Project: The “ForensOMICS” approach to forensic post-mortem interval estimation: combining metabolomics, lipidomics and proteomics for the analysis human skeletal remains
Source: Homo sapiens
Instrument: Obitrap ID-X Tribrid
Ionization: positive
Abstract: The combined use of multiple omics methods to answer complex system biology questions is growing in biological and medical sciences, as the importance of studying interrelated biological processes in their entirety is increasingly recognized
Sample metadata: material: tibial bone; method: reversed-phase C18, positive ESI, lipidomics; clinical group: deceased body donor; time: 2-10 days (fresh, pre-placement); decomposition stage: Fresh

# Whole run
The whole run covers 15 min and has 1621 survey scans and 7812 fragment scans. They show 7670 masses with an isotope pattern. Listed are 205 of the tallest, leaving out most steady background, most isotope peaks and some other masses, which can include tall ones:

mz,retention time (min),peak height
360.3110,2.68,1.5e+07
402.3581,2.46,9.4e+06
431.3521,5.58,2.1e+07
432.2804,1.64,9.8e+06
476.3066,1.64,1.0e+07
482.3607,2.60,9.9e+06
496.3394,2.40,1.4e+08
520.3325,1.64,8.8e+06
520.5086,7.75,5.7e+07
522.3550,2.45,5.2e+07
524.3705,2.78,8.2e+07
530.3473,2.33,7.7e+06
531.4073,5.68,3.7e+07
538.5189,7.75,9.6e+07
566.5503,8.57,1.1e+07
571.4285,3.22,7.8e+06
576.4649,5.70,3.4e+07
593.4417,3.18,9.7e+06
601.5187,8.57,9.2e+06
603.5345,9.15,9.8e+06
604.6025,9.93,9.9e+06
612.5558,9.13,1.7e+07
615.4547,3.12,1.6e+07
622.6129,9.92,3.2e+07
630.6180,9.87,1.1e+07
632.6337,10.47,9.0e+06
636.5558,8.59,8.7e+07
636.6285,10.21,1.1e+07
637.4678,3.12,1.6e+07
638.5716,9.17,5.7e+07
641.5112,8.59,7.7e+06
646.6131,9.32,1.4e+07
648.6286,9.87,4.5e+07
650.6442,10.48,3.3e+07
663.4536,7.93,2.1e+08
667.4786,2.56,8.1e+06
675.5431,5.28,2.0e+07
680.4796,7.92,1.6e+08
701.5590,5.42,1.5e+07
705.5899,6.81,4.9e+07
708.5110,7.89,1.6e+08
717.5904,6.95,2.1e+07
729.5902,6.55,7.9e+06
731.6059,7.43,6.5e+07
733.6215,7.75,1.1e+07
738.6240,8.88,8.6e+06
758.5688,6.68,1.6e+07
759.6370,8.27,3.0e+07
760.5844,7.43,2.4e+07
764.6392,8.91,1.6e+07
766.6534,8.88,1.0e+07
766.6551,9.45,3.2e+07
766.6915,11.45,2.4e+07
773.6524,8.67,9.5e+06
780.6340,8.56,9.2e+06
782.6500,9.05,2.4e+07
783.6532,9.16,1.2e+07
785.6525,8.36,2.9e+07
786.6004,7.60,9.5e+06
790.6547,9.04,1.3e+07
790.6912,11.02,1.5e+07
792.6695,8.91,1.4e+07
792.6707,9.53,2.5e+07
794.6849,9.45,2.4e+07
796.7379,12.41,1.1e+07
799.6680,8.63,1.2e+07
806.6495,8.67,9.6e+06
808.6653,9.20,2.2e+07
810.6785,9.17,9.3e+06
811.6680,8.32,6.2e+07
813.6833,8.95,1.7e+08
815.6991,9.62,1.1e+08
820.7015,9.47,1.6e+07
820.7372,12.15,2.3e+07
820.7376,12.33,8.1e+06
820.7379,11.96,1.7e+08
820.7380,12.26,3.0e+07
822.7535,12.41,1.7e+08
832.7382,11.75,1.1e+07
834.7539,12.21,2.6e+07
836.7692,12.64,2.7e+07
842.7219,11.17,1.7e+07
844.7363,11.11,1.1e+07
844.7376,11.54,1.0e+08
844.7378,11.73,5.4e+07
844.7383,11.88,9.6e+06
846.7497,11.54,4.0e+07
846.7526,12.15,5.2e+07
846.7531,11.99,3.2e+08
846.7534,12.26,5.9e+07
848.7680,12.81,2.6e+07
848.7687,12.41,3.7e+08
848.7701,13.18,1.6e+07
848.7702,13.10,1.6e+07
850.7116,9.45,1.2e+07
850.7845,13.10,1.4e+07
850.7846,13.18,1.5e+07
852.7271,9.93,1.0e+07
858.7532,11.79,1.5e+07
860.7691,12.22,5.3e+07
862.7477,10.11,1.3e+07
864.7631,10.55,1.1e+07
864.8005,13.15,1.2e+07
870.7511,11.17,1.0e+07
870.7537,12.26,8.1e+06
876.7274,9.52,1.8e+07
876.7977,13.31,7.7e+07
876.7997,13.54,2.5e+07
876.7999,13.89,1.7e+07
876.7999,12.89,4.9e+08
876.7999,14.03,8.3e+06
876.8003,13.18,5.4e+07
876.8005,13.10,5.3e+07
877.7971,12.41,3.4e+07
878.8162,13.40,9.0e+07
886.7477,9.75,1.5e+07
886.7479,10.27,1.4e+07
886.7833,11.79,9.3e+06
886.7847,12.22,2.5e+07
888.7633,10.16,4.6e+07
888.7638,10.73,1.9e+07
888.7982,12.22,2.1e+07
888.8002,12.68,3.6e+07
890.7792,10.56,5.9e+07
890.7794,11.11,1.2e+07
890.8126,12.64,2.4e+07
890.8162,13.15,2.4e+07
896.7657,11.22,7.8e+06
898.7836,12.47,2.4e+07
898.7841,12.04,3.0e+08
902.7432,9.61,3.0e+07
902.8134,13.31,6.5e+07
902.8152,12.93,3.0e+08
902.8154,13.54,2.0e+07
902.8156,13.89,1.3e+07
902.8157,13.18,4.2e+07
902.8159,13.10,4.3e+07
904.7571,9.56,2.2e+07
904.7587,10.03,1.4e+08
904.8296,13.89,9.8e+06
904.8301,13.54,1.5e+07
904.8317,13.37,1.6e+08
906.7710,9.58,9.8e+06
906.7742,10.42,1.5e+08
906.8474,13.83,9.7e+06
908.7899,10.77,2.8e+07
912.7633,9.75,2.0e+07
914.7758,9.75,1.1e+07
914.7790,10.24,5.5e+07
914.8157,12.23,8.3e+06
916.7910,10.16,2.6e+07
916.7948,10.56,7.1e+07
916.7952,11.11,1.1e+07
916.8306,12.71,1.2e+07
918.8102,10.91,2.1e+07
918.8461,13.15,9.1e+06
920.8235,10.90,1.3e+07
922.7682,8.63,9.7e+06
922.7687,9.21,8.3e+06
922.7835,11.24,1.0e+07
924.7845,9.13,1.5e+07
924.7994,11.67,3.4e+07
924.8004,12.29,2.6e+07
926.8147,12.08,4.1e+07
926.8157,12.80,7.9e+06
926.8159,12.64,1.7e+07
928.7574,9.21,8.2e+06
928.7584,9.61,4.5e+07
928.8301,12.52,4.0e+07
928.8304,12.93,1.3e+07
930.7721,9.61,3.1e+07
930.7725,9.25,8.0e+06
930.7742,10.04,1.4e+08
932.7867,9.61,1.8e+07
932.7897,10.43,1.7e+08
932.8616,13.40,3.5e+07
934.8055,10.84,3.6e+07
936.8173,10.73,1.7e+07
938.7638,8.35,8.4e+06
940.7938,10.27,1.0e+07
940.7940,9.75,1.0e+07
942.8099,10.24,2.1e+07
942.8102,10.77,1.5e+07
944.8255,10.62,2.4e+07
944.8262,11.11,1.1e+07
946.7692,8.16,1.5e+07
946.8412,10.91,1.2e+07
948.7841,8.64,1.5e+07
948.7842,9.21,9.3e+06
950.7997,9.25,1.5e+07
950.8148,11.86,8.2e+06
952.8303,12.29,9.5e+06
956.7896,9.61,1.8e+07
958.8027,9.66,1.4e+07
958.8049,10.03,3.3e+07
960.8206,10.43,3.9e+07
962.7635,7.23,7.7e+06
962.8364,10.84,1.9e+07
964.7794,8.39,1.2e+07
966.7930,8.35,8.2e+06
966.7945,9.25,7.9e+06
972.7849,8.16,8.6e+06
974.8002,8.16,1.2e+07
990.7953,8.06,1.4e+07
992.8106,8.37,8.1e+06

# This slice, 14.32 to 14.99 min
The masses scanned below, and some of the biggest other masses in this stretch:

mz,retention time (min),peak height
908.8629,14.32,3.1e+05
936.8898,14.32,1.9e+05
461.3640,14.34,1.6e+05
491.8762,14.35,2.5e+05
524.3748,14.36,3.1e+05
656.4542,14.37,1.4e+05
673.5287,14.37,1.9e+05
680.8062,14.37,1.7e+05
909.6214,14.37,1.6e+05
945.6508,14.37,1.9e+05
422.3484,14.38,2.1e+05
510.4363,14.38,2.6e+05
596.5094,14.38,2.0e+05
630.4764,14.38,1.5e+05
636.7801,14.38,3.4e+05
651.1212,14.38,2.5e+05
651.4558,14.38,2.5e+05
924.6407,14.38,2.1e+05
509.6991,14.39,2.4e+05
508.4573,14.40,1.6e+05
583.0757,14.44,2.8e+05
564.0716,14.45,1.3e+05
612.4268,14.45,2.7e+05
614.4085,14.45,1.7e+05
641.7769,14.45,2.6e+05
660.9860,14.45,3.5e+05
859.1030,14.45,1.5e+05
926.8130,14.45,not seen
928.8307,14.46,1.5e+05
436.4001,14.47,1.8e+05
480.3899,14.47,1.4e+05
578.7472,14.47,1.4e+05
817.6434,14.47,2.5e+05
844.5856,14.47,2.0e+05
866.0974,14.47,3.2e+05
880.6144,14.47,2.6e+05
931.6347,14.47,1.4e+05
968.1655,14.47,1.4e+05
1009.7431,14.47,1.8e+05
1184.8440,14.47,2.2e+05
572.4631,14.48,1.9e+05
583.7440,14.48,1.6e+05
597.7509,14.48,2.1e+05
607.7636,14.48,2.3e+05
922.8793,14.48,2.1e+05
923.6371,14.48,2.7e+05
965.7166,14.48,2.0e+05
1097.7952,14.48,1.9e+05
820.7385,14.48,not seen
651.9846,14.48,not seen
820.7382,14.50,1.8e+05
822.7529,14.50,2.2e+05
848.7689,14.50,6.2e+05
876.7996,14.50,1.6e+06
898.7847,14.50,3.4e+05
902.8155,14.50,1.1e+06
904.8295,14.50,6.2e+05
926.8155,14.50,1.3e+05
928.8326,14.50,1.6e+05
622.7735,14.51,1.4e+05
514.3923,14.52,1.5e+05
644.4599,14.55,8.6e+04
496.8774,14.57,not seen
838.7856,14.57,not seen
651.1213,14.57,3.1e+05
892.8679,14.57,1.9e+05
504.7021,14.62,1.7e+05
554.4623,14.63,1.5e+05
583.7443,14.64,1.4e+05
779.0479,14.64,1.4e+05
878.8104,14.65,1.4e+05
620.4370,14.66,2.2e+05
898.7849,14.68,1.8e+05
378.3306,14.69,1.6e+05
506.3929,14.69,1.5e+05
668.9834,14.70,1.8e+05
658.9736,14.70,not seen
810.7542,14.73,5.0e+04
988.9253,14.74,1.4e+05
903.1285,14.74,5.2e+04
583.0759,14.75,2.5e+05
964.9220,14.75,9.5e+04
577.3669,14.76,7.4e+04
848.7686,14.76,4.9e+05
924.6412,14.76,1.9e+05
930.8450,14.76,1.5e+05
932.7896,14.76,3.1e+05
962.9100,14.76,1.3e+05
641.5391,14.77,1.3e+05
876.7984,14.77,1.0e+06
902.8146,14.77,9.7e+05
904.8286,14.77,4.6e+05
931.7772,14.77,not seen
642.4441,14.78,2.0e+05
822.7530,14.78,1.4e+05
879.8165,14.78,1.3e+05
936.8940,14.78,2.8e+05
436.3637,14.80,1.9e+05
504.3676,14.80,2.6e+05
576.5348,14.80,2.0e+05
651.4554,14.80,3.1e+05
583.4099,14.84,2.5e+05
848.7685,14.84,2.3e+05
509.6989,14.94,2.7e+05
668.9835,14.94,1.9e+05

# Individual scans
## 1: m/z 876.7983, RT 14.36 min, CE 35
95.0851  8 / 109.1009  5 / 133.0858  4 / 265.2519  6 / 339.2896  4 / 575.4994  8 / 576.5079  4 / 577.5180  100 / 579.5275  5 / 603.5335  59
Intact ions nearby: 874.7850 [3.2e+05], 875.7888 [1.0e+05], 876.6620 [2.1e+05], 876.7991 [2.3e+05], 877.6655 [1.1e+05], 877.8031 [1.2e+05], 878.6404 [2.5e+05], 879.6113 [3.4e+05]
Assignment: [M+NH4]+ of TG 52:2, C55H102O6 (rule-based lipid annotation).
Peak formulas, by exact mass:
  m/z 603.5335 C39H71O4+
  m/z 577.5180 C37H69O4+
  m/z 339.2896 C21H39O3+
  m/z 265.2519 C18H33O+
  m/z 109.1009 C8H13+
  m/z 95.0851 C7H11+

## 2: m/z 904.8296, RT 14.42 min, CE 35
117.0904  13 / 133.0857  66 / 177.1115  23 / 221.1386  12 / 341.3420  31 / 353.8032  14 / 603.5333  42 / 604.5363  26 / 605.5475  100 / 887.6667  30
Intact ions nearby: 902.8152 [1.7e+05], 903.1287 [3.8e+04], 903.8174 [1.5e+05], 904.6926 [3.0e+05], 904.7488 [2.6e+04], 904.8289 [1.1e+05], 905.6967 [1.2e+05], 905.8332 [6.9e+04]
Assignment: C57H110NO6+; most likely C57H106O6 as [M+NH4]+. No structure assigned. Class: Glycerolipids.
Peak formulas, by exact mass:
  m/z 605.5475 C39H73O4+
  m/z 603.5333 C39H71O4+
  m/z 117.0904 C6H13O2+

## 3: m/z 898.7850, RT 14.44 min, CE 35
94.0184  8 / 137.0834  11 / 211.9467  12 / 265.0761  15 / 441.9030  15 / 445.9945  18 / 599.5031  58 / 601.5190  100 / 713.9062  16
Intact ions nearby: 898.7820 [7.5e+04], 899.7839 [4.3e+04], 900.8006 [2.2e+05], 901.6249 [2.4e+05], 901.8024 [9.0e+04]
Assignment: Best ion formula, uncertain: C57H104NO6+.
Peak formulas, by exact mass:
  m/z 601.5190 C39H69O4+
  m/z 599.5031 C39H67O4+

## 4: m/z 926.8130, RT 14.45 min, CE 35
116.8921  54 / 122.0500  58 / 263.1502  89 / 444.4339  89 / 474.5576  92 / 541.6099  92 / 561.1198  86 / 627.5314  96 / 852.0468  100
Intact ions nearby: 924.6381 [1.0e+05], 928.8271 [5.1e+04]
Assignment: Best ion formula, uncertain: C59H108NO6+. A better scan would help confirm this. Some main peaks are unassigned, so the spectrum may be mixed.

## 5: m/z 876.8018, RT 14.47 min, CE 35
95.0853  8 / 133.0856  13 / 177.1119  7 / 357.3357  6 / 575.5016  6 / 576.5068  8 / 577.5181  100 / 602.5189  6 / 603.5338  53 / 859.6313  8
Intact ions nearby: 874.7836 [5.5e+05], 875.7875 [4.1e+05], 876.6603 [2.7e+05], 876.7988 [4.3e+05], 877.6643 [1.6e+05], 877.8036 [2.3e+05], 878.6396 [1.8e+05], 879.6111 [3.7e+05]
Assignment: Lipid: TG 52:2 (C55H102O6, [M+NH4]+). Only the total of carbons and double bonds is known.
Peak formulas, by exact mass:
  m/z 603.5338 C39H71O4+
  m/z 577.5181 C37H69O4+
  m/z 575.5016 C37H67O4+
  m/z 357.3357 C22H45O3+
  m/z 95.0853 C7H11+

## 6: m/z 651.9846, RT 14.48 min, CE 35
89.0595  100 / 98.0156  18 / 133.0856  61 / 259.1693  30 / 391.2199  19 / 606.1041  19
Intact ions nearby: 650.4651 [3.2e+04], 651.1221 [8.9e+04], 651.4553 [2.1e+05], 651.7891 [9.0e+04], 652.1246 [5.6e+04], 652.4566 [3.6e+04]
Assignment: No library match. No formula scored well. Low-mass fragments fit 133.0856 C6H13O3+, 89.0595 C4H9O2+.

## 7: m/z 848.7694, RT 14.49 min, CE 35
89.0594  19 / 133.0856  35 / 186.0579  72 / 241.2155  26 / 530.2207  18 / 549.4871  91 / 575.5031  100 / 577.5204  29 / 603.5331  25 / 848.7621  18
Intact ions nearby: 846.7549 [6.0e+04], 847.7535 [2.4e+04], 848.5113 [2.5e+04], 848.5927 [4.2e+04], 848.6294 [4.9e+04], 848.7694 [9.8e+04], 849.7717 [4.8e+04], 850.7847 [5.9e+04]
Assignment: Best ion formula, uncertain: C53H102NO6+.
Peak formulas, by exact mass:
  m/z 848.7621 C53H102NO6+ precursor
  m/z 603.5331 C39H71O4+
  m/z 575.5031 C37H67O4+
  m/z 549.4871 C35H65O4+
  m/z 241.2155 C15H29O2+

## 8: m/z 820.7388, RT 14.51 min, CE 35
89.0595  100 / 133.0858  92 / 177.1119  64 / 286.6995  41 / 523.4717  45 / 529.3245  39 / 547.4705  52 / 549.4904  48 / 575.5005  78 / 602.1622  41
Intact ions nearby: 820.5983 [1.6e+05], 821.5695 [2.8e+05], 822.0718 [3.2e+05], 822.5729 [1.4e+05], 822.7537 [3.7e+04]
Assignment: Lipid: TG 48:2 (C51H94O6, [M+NH4]+).
Peak formulas, by exact mass:
  m/z 575.5005 C37H67O4+
  m/z 547.4705 C35H63O4+
  m/z 523.4717 C33H63O4+

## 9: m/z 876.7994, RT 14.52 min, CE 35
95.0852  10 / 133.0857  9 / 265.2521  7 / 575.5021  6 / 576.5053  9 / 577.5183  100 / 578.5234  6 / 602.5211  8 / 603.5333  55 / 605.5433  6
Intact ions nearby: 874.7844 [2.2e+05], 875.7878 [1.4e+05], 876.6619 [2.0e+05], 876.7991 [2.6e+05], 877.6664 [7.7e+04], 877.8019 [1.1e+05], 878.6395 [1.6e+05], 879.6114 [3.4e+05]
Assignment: triacylglycerol; TG 52:2; C55H102O6; [M+NH4]+. Only the total of carbons and double bonds is known.
Peak formulas, by exact mass:
  m/z 603.5333 C39H71O4+
  m/z 577.5183 C37H69O4+
  m/z 575.5021 C37H67O4+
  m/z 265.2521 C18H33O+
  m/z 95.0852 C7H11+

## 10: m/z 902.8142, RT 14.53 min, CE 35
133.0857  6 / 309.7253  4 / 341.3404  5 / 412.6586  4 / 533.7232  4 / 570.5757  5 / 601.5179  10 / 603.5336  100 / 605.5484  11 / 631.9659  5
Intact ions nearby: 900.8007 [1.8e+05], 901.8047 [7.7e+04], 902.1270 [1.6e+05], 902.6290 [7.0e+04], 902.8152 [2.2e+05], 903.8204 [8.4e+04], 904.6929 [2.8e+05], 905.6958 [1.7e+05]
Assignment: Level 3: TG 54:3 | C57H104O6 | [M+NH4]+.
Peak formulas, by exact mass:
  m/z 605.5484 C39H73O4+
  m/z 603.5336 C39H71O4+
  m/z 601.5179 C39H69O4+
  m/z 341.3404 C22H45O2+

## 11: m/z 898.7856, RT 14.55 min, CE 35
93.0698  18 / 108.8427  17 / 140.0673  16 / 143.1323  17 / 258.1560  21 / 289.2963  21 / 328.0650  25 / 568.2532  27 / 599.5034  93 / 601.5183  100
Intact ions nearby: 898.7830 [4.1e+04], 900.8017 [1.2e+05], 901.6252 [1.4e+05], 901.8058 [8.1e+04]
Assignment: C57H104NO6+; most likely C57H100O6 as [M+NH4]+. No structure assigned. Class: Glycerolipids.
Peak formulas, by exact mass:
  m/z 601.5183 C39H69O4+
  m/z 599.5034 C39H67O4+
  m/z 93.0698 C7H9+

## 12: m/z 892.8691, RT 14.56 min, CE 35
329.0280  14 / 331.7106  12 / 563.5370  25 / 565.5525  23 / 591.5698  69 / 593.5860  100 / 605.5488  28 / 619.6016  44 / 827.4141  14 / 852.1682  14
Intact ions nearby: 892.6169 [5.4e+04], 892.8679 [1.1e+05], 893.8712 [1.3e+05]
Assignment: Best ion formula, uncertain: C57H114NO5+.
Peak formulas, by exact mass:
  m/z 619.6016 C41H79O3+
  m/z 593.5860 C39H77O3+
  m/z 591.5698 C39H75O3+
  m/z 565.5525 C37H73O3+
  m/z 563.5370 C37H71O3+

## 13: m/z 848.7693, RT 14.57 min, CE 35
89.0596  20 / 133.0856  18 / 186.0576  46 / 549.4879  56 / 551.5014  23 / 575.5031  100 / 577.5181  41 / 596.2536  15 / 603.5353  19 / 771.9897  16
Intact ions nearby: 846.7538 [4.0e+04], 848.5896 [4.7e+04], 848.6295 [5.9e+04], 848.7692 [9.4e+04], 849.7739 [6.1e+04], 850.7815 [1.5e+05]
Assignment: Best ion formula, uncertain: C53H102NO6+.
Peak formulas, by exact mass:
  m/z 603.5353 C39H71O4+
  m/z 577.5181 C37H69O4+
  m/z 575.5031 C37H67O4+
  m/z 551.5014 C35H67O4+
  m/z 549.4879 C35H65O4+

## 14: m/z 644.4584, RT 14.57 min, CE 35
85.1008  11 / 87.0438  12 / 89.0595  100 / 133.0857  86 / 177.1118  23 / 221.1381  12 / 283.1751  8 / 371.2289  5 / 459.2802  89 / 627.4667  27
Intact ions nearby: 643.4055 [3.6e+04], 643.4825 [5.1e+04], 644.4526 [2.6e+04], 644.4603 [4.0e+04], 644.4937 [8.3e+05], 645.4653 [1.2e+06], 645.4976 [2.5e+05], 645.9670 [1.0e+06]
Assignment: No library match. No formula scored well. Low-mass fragments fit 133.0857 C6H13O3+, 89.0595 C4H9O2+, 87.0438 C4H7O2+, 85.1008 C6H13+. The spectrum may be mixed.

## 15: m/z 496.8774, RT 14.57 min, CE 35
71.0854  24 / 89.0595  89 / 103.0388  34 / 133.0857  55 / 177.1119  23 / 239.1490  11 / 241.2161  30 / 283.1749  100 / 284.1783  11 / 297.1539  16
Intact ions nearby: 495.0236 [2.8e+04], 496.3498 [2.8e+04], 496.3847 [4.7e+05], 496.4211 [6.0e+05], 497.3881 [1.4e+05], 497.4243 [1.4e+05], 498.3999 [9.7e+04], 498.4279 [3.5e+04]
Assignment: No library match. No formula scored well. Low-mass fragments fit 133.0857 C6H13O3+, 103.0388 C4H7O3+, 89.0595 C4H9O2+, 71.0854 C5H11+.

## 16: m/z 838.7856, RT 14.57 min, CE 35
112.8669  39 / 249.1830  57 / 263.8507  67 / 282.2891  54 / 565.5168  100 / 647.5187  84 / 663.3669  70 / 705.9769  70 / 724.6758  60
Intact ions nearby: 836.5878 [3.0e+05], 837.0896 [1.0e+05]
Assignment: C52H104NO6+; most likely C52H100O6 as [M+NH4]+. No structure assigned. Some main peaks are unassigned, so the spectrum may be mixed.

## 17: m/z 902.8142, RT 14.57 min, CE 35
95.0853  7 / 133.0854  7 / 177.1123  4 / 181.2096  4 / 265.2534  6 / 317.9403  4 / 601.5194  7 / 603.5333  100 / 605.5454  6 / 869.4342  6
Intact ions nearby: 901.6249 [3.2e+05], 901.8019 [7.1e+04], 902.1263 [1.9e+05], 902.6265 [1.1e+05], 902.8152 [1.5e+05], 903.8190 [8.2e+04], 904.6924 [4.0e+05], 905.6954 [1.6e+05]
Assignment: Lipid: TG 54:3 (C57H104O6, [M+NH4]+).
Peak formulas, by exact mass:
  m/z 603.5333 C39H71O4+
  m/z 601.5194 C39H69O4+
  m/z 95.0853 C7H11+

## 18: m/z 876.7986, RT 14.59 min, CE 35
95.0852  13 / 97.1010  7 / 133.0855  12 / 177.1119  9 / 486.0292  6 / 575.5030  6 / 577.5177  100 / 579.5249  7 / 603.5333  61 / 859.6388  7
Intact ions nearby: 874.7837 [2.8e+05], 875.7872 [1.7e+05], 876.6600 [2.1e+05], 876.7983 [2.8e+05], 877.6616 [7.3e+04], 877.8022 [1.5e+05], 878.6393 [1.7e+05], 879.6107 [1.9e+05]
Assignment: Level 3: TG 52:2 | C55H102O6 | [M+NH4]+.
Peak formulas, by exact mass:
  m/z 603.5333 C39H71O4+
  m/z 577.5177 C37H69O4+
  m/z 575.5030 C37H67O4+
  m/z 97.1010 C7H13+
  m/z 95.0852 C7H11+

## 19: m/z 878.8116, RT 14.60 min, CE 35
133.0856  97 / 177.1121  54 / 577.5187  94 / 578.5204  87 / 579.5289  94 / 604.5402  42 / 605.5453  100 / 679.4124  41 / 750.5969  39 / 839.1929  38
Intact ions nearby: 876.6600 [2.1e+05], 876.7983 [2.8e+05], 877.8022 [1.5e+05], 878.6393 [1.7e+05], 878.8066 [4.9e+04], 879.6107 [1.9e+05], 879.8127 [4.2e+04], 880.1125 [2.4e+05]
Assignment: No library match. No formula scored well. Low-mass fragments fit 133.0856 C6H13O3+. The spectrum may be mixed.

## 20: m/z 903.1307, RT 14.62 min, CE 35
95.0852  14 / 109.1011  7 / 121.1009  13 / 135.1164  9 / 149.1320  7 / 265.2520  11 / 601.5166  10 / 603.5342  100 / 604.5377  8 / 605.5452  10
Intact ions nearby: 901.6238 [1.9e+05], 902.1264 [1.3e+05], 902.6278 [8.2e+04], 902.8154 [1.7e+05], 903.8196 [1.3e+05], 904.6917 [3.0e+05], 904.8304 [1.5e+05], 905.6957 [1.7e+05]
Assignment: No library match. No formula scored well. Low-mass fragments fit 149.1320 C11H17+, 135.1164 C10H15+, 121.1009 C9H13+, 109.1011 C8H13+, 95.0852 C7H11+.

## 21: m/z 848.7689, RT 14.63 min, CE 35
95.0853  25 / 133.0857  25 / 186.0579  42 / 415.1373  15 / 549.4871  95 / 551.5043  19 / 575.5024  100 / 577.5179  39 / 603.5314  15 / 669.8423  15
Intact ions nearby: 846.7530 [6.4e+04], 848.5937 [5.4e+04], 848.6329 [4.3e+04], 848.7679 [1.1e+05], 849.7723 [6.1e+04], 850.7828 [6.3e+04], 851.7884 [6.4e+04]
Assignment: Level 3: TG 50:2 | C53H98O6 | [M+NH4]+.
Peak formulas, by exact mass:
  m/z 603.5314 C39H71O4+
  m/z 577.5179 C37H69O4+
  m/z 575.5024 C37H67O4+
  m/z 549.4871 C35H65O4+
  m/z 95.0853 C7H11+

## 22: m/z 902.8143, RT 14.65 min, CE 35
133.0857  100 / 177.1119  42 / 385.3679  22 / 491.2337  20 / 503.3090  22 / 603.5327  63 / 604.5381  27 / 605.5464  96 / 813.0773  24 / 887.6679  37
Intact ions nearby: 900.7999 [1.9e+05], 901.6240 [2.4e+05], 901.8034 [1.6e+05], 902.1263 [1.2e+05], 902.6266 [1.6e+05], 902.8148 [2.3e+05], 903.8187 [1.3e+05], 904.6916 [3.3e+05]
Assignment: [M+NH4]+ of TG 54:3, C57H104O6 (rule-based lipid annotation). Sum composition; the individual chains are not resolved.
Peak formulas, by exact mass:
  m/z 605.5464 C39H73O4+
  m/z 603.5327 C39H71O4+
  m/z 385.3679 C24H49O3+

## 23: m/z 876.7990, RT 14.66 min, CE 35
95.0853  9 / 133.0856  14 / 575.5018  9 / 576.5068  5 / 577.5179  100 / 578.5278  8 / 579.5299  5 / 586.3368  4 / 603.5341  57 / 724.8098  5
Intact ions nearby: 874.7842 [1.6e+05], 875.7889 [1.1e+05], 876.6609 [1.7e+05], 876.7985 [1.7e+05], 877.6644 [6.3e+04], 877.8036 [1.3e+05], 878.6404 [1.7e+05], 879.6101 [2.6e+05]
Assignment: [M+NH4]+ of TG 52:2, C55H102O6 (rule-based lipid annotation).
Peak formulas, by exact mass:
  m/z 603.5341 C39H71O4+
  m/z 577.5179 C37H69O4+
  m/z 575.5018 C37H67O4+
  m/z 95.0853 C7H11+

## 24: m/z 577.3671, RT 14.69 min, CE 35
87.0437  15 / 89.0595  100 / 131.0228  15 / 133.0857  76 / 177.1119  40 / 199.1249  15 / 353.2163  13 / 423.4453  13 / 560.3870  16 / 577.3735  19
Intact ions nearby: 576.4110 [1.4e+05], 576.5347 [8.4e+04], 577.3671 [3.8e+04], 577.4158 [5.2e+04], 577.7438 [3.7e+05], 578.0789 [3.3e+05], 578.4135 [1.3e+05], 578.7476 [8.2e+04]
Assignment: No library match. No formula scored well. Low-mass fragments fit 133.0857 C6H13O3+, 89.0595 C4H9O2+, 87.0437 C4H7O2+. The spectrum may be mixed.

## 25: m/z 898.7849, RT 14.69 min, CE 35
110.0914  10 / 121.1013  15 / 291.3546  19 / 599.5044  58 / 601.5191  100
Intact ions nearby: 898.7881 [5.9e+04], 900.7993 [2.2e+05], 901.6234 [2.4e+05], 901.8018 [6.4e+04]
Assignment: Best ion formula, uncertain: C57H104NO6+.
Peak formulas, by exact mass:
  m/z 601.5191 C39H69O4+
  m/z 121.1013 C9H13+

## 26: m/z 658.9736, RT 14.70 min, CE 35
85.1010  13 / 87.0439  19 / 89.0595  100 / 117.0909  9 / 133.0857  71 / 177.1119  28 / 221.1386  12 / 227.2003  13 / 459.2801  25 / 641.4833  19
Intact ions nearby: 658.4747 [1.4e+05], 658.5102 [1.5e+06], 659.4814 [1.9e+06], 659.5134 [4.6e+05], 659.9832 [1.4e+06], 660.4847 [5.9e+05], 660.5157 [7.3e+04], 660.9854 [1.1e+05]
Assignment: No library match. No formula scored well. Low-mass fragments fit 133.0857 C6H13O3+, 117.0909 C6H13O2+, 89.0595 C4H9O2+, 87.0439 C4H7O2+, 85.1010 C6H13+.

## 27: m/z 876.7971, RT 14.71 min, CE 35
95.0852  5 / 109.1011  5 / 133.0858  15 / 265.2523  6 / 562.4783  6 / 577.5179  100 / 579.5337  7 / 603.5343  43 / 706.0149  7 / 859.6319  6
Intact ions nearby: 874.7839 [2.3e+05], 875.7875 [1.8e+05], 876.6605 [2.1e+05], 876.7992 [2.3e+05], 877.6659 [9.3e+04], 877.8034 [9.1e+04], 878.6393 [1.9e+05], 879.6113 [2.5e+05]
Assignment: [M+NH4]+ of TG 52:2, C55H102O6 (rule-based lipid annotation).
Peak formulas, by exact mass:
  m/z 603.5343 C39H71O4+
  m/z 579.5337 C37H71O4+
  m/z 577.5179 C37H69O4+
  m/z 265.2523 C18H33O+
  m/z 109.1011 C8H13+
  m/z 95.0852 C7H11+

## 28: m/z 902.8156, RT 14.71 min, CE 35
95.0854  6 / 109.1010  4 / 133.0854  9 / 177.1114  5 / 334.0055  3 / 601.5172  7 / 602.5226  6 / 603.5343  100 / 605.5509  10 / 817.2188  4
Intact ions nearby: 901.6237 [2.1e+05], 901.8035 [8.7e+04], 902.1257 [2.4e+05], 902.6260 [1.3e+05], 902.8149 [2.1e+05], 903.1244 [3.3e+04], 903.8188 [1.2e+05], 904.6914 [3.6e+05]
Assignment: Lipid: TG 54:3 (C57H104O6, [M+NH4]+).
Peak formulas, by exact mass:
  m/z 605.5509 C39H73O4+
  m/z 603.5343 C39H71O4+
  m/z 601.5172 C39H69O4+
  m/z 95.0854 C7H11+

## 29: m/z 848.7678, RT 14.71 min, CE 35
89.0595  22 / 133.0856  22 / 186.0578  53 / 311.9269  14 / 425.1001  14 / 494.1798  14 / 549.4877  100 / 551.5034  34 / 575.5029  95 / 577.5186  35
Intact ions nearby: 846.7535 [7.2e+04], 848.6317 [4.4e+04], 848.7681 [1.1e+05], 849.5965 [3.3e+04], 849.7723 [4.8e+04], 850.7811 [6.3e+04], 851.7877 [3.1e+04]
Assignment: triacylglycerol; TG 50:2; C53H98O6; [M+NH4]+.
Peak formulas, by exact mass:
  m/z 577.5186 C37H69O4+
  m/z 575.5029 C37H67O4+
  m/z 551.5034 C35H67O4+
  m/z 549.4877 C35H65O4+

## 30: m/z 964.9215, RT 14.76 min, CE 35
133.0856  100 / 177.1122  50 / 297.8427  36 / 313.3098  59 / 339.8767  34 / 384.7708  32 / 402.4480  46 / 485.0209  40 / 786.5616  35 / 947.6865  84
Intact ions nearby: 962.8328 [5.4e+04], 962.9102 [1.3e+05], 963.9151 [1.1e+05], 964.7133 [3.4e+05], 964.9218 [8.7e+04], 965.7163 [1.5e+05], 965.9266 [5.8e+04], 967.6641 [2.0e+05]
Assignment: Composition C61H122NO6+; not identified further. A better scan would help confirm this. The spectrum may be mixed.

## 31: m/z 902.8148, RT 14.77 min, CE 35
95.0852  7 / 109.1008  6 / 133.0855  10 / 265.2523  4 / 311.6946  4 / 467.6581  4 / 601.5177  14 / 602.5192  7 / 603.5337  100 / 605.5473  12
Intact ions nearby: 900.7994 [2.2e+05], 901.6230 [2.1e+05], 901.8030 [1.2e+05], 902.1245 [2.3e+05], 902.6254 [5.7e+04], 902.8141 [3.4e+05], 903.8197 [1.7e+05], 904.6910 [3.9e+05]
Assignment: [M+NH4]+ of TG 54:3, C57H104O6 (rule-based lipid annotation).
Peak formulas, by exact mass:
  m/z 605.5473 C39H73O4+
  m/z 603.5337 C39H71O4+
  m/z 601.5177 C39H69O4+
  m/z 265.2523 C18H33O+
  m/z 109.1008 C8H13+
  m/z 95.0852 C7H11+

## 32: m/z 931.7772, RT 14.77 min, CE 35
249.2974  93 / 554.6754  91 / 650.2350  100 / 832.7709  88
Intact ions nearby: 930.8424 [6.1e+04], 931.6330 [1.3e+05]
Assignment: Best ion formula, uncertain: C57H104NO8+. What was isolated is the M+1 isotope of that ion.

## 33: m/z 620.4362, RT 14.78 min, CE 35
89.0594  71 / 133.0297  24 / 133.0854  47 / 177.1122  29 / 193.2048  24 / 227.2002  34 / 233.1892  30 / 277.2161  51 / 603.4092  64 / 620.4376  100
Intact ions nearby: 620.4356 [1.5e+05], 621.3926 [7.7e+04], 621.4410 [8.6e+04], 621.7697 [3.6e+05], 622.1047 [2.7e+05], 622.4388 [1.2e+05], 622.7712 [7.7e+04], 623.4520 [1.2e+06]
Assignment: Composition C32H62NO10+; not identified further.
Peak formulas, by exact mass:
  m/z 620.4376 C32H62NO10+ precursor
  m/z 603.4092 C32H59O10+ (NH3 lost)
  m/z 277.2161 C18H29O2+
  m/z 233.1892 C16H25O+
  m/z 227.2002 C14H27O2+
  m/z 177.1122 C8H17O4+
  m/z 133.0854 C6H13O3+
  m/z 89.0594 C4H9O2+

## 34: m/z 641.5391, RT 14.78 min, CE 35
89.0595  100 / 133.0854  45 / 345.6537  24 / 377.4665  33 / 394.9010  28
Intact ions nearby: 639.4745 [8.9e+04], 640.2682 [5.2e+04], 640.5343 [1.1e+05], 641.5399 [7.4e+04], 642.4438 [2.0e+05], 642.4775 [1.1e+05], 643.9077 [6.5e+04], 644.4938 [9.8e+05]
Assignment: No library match. No formula scored well. Low-mass fragments fit 133.0854 C6H13O3+, 89.0595 C4H9O2+.

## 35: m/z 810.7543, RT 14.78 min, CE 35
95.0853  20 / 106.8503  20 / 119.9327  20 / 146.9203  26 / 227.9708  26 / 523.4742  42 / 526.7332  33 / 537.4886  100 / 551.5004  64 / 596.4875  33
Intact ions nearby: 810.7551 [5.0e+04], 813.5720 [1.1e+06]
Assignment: [M+NH4]+ of TG 47:0, C50H96O6 (rule-based lipid annotation).
Peak formulas, by exact mass:
  m/z 551.5004 C35H67O4+
  m/z 95.0853 C7H11+

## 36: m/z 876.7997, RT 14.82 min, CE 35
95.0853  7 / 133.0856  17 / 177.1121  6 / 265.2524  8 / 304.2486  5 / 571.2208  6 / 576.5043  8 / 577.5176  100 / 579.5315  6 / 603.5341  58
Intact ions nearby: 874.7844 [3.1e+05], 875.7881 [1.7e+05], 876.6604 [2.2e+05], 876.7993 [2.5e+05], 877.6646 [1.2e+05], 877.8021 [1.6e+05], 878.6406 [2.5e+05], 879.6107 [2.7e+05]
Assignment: [M+NH4]+ of TG 52:2, C55H102O6 (rule-based lipid annotation). Only the total of carbons and double bonds is known.
Peak formulas, by exact mass:
  m/z 603.5341 C39H71O4+
  m/z 579.5315 C37H71O4+
  m/z 577.5176 C37H69O4+
  m/z 304.2486 C16H34NO4+
  m/z 265.2524 C18H33O+
  m/z 95.0853 C7H11+

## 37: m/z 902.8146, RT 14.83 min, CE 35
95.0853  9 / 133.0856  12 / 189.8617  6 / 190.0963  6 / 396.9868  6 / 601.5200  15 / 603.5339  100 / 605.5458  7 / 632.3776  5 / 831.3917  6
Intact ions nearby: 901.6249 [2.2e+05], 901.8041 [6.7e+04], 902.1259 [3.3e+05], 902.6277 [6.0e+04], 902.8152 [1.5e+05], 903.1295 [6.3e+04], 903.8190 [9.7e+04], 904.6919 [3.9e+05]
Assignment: triacylglycerol; TG 54:3; C57H104O6; [M+NH4]+. Sum composition; the individual chains are not resolved.
Peak formulas, by exact mass:
  m/z 603.5339 C39H71O4+
  m/z 95.0853 C7H11+

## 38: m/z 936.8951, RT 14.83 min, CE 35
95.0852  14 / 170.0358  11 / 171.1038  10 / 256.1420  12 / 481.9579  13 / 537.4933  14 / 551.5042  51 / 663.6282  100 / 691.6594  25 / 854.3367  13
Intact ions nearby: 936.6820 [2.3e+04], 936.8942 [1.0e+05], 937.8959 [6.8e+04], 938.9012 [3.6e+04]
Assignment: Level 3: TG 56:0 | C59H114O6 | [M+NH4]+.
Peak formulas, by exact mass:
  m/z 691.6594 C45H87O4+
  m/z 663.6282 C43H83O4+
  m/z 171.1038 C12H13N+•
  m/z 95.0852 C7H11+

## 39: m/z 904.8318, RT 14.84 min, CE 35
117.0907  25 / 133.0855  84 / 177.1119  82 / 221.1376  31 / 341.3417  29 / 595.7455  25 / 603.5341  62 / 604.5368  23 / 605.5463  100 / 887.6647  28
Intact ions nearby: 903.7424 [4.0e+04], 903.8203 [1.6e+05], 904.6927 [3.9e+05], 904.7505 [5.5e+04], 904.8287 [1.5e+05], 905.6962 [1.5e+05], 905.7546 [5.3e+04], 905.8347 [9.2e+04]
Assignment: Composition C57H110NO6+; not identified further. The spectrum may be mixed.

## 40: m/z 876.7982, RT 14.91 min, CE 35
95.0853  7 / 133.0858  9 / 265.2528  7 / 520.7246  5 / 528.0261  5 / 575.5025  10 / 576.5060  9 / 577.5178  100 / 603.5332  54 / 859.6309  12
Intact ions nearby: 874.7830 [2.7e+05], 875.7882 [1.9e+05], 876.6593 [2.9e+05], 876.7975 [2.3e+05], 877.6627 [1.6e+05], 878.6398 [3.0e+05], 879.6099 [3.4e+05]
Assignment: Best ion formula, uncertain: C55H106NO6+.
Peak formulas, by exact mass:
  m/z 603.5332 C39H71O4+
  m/z 577.5178 C37H69O4+
  m/z 575.5025 C37H67O4+
  m/z 265.2528 C18H33O+
  m/z 95.0853 C7H11+

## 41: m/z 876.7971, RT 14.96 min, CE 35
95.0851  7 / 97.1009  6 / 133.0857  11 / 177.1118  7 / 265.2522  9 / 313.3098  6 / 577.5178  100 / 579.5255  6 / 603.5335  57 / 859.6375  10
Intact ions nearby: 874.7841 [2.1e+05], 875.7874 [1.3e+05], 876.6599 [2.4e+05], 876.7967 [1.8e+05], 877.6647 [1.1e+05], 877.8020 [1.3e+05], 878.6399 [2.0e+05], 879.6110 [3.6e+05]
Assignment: C55H106NO6+; most likely C55H102O6 as [M+NH4]+. No structure assigned. Class: Glycerolipids.
Peak formulas, by exact mass:
  m/z 603.5335 C39H71O4+
  m/z 577.5178 C37H69O4+
  m/z 313.3098 C20H41O2+
  m/z 265.2522 C18H33O+
  m/z 97.1009 C7H13+
  m/z 95.0851 C7H11+

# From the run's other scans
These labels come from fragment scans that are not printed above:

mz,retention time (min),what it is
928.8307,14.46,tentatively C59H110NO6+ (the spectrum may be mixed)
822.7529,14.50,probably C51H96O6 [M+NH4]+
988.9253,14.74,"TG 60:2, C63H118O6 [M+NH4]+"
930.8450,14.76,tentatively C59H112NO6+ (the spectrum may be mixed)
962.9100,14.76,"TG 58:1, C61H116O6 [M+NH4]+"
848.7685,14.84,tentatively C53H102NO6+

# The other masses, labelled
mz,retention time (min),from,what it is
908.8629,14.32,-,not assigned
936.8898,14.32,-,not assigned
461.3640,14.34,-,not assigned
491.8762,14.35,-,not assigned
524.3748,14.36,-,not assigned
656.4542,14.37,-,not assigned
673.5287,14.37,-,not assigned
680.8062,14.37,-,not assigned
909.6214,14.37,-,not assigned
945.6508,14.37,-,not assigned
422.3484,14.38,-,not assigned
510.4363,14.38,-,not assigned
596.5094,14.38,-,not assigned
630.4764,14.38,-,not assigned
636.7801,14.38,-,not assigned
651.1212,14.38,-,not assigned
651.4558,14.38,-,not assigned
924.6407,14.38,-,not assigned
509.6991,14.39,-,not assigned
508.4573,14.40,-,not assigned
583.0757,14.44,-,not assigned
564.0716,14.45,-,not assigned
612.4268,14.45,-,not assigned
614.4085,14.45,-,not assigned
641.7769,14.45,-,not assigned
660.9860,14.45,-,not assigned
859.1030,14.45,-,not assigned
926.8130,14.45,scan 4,"tentatively C59H108NO6+ (the spectrum may be mixed) (not in the survey scan, so doubtful)"
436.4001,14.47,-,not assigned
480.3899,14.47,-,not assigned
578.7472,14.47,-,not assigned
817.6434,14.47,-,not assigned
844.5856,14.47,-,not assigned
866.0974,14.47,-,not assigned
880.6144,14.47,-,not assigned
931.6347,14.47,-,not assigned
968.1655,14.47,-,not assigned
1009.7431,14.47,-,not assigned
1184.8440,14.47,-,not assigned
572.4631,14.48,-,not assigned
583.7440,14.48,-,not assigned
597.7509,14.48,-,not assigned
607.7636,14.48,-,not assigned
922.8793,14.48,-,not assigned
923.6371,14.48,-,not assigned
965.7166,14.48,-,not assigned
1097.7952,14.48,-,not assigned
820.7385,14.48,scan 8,"TG 48:2, C51H94O6 [M+NH4]+ (not in the survey scan, so doubtful)"
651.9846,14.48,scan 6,not assigned
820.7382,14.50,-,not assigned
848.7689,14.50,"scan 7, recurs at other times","tentatively C53H102NO6+ (perhaps background, or a peak's tail)"
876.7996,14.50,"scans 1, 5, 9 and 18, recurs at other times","TG 52:2, C55H102O6 [M+NH4]+ (perhaps background, or a peak's tail)"
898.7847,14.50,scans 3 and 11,probably C57H100O6 [M+NH4]+
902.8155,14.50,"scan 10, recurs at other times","TG 54:3, C57H104O6 [M+NH4]+ (perhaps background, or a peak's tail)"
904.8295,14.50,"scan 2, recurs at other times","probably C57H106O6 [M+NH4]+ (perhaps background, or a peak's tail)"
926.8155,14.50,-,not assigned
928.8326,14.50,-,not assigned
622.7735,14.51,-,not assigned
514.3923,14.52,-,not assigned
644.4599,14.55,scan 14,not assigned
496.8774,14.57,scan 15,not assigned
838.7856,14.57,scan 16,"probably C52H100O6 [M+NH4]+ (the spectrum may be mixed) (not in the survey scan, so doubtful)"
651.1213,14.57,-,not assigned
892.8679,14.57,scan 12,tentatively C57H114NO5+
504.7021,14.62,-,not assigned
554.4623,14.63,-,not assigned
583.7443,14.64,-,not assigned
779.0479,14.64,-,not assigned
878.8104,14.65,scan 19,not assigned
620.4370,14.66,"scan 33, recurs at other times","C32H62NO10+ (perhaps background, or a peak's tail)"
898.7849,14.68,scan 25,tentatively C57H104NO6+
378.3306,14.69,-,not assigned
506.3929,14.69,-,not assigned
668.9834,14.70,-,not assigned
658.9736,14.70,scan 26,not assigned
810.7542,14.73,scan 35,"TG 47:0, C50H96O6 [M+NH4]+"
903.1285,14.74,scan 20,not assigned
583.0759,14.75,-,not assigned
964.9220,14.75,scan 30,probably C61H122NO6+ (the spectrum may be mixed)
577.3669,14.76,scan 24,not assigned
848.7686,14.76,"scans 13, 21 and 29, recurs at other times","TG 50:2, C53H98O6 [M+NH4]+ (perhaps background, or a peak's tail)"
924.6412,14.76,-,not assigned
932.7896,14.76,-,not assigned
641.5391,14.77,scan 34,not assigned
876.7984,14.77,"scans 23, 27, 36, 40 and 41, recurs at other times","TG 52:2, C55H102O6 [M+NH4]+ (perhaps background, or a peak's tail)"
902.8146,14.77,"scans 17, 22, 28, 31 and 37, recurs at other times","TG 54:3, C57H104O6 [M+NH4]+ (perhaps background, or a peak's tail)"
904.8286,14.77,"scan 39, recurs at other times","probably C57H110NO6+ (the spectrum may be mixed) (perhaps background, or a peak's tail)"
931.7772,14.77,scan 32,"perhaps an isotope peak of C57H104NO8+ (not in the survey scan, so doubtful)"
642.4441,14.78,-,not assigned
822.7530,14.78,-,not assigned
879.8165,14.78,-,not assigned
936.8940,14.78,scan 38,"TG 56:0, C59H114O6 [M+NH4]+"
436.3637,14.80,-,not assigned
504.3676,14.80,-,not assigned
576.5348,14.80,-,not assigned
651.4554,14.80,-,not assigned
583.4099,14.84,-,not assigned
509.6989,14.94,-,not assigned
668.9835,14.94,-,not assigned